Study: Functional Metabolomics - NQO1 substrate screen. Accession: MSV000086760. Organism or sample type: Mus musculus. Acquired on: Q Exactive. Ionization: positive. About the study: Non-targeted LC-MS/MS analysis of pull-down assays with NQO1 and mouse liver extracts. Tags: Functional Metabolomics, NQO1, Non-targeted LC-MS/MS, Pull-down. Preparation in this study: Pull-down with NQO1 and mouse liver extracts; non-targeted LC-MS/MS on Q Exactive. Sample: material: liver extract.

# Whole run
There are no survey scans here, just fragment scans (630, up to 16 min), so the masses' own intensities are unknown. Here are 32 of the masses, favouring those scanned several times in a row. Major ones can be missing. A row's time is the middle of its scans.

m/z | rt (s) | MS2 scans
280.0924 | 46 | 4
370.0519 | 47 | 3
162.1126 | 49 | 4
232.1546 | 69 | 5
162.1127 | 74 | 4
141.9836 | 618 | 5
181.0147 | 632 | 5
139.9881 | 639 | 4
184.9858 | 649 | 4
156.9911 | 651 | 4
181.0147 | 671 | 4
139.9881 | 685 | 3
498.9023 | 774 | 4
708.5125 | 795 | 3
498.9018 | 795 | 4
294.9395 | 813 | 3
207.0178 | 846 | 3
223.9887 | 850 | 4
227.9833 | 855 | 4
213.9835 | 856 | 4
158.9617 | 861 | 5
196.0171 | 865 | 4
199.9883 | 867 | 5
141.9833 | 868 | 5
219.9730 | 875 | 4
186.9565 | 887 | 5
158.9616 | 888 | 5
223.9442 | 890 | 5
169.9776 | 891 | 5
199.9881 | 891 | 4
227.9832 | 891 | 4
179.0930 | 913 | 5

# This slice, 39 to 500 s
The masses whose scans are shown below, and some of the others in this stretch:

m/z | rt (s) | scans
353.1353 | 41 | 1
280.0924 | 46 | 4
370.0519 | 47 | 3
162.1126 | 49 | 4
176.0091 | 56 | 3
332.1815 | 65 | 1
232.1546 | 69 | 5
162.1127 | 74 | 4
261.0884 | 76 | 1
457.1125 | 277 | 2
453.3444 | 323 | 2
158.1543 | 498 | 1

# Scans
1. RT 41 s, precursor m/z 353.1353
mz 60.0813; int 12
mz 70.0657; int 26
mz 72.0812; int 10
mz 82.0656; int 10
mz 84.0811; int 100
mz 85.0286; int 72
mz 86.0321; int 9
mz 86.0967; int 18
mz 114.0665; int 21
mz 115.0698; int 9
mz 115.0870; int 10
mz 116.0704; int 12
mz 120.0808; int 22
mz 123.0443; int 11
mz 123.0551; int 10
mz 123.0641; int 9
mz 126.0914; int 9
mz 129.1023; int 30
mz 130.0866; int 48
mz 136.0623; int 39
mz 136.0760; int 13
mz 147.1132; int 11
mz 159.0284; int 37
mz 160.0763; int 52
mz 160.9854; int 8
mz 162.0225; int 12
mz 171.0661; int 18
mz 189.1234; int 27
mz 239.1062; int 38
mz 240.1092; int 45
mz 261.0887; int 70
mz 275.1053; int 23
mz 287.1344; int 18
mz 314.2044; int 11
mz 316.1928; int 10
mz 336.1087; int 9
Unknown.

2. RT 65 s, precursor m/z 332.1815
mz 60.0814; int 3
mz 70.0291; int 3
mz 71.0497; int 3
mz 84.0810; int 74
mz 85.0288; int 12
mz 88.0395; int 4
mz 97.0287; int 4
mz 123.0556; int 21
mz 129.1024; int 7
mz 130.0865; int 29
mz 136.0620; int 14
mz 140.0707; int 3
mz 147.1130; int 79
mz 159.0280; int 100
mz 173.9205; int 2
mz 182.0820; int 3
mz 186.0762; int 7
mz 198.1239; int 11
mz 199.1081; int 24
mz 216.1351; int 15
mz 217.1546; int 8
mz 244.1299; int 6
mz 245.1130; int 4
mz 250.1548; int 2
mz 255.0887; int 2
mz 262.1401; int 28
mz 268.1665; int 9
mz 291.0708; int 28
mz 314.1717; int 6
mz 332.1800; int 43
Tentative composition C14H26N3O6+.
Annotated peaks:
- 332.1800 = C14H26N3O6+ precursor
- 314.1717 = C14H24N3O5+ loss of H2O
- 268.1665 = C13H22N3O3+ loss of CH2O2 + H2O
- 262.1401 = C10H20N3O5+ loss of C4H6O
- 245.1130 = C10H17N2O5+ loss of C4H9NO
- 244.1299 = C10H18N3O4+ loss of C4H8O2
- 217.1546 = C10H21N2O3+ loss of C4H5NO3
- 216.1351 = C9H18N3O3+ loss of C5H8O3
- 199.1081 = C9H15N2O3+ loss of C5H11NO3
- 198.1239 = C9H16N3O2+ loss of C5H10O4
- 186.0762 = C8H12NO4+ loss of C6H14N2O2
- 147.1130 = C6H15N2O2+ loss of C8H11NO4
- 130.0865 = C6H12NO2+
- 129.1024 = C6H13N2O+
- 123.0556 = C6H7N2O+
- 88.0395 = C3H6NO2+
- 85.0288 = C4H5O2+
- 84.0810 = C5H10N+

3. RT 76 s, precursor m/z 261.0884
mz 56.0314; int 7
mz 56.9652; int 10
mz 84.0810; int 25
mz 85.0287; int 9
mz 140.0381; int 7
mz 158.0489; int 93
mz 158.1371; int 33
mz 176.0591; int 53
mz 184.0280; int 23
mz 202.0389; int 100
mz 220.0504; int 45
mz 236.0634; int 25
[M+Na]+ of C8H18N2O4S; probably 4-(2-Hydroxyethyl)-1-piperazineethanesulfonic acid, O=S(=O)(O)CCN1CCN(CCO)CC1 or a near isomer. This ion alone may not settle the call.
Annotated peaks:
- 140.0381 = C3H10NO3S+ loss of C5H8NNaO
- 85.0287 = C4H5O2+
- 84.0810 = C5H10N+ loss of C3H8NNaO4S

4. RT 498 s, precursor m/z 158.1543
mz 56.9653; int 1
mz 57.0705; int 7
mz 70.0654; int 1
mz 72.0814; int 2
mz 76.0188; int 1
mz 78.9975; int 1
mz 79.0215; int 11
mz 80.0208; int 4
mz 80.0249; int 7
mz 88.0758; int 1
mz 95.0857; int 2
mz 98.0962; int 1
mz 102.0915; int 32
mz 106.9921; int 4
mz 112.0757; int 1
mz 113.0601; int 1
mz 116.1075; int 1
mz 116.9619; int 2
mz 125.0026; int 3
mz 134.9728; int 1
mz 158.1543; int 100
Ion C9H20NO+, likely [M+H]+ of C9H19NO; structure open.
Annotated peaks:
- 158.1543 = C9H20NO+ precursor
- 102.0915 = C5H12NO+ loss of C4H8
- 95.0857 = C7H11+
- 72.0814 = C4H10N+ loss of C5H10O
- 57.0705 = C4H9+ loss of C5H11NO
Structure candidates for C9H19NO [M+H]+, most likely first:
- N,N-dibutylformamide, CCCCN(C=O)CCCC: 0.18
- something else: 0.82

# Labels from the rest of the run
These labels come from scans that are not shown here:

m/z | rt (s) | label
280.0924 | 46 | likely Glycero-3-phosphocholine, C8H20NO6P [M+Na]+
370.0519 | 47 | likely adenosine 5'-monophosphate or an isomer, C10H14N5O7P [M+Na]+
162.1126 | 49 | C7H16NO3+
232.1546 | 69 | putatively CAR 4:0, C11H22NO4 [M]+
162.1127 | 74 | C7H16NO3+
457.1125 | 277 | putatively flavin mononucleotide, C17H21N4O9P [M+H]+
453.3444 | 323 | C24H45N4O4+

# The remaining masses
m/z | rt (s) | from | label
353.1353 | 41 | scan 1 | unassigned
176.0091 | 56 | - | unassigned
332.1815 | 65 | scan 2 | tentatively C14H26N3O6+
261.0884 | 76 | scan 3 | likely 4-(2-Hydroxyethyl)-1-piperazineethanesulfonic acid or an isomer, C8H18N2O4S [M+Na]+, usually a lab contaminant
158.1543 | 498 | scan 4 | probably C9H19NO [M+H]+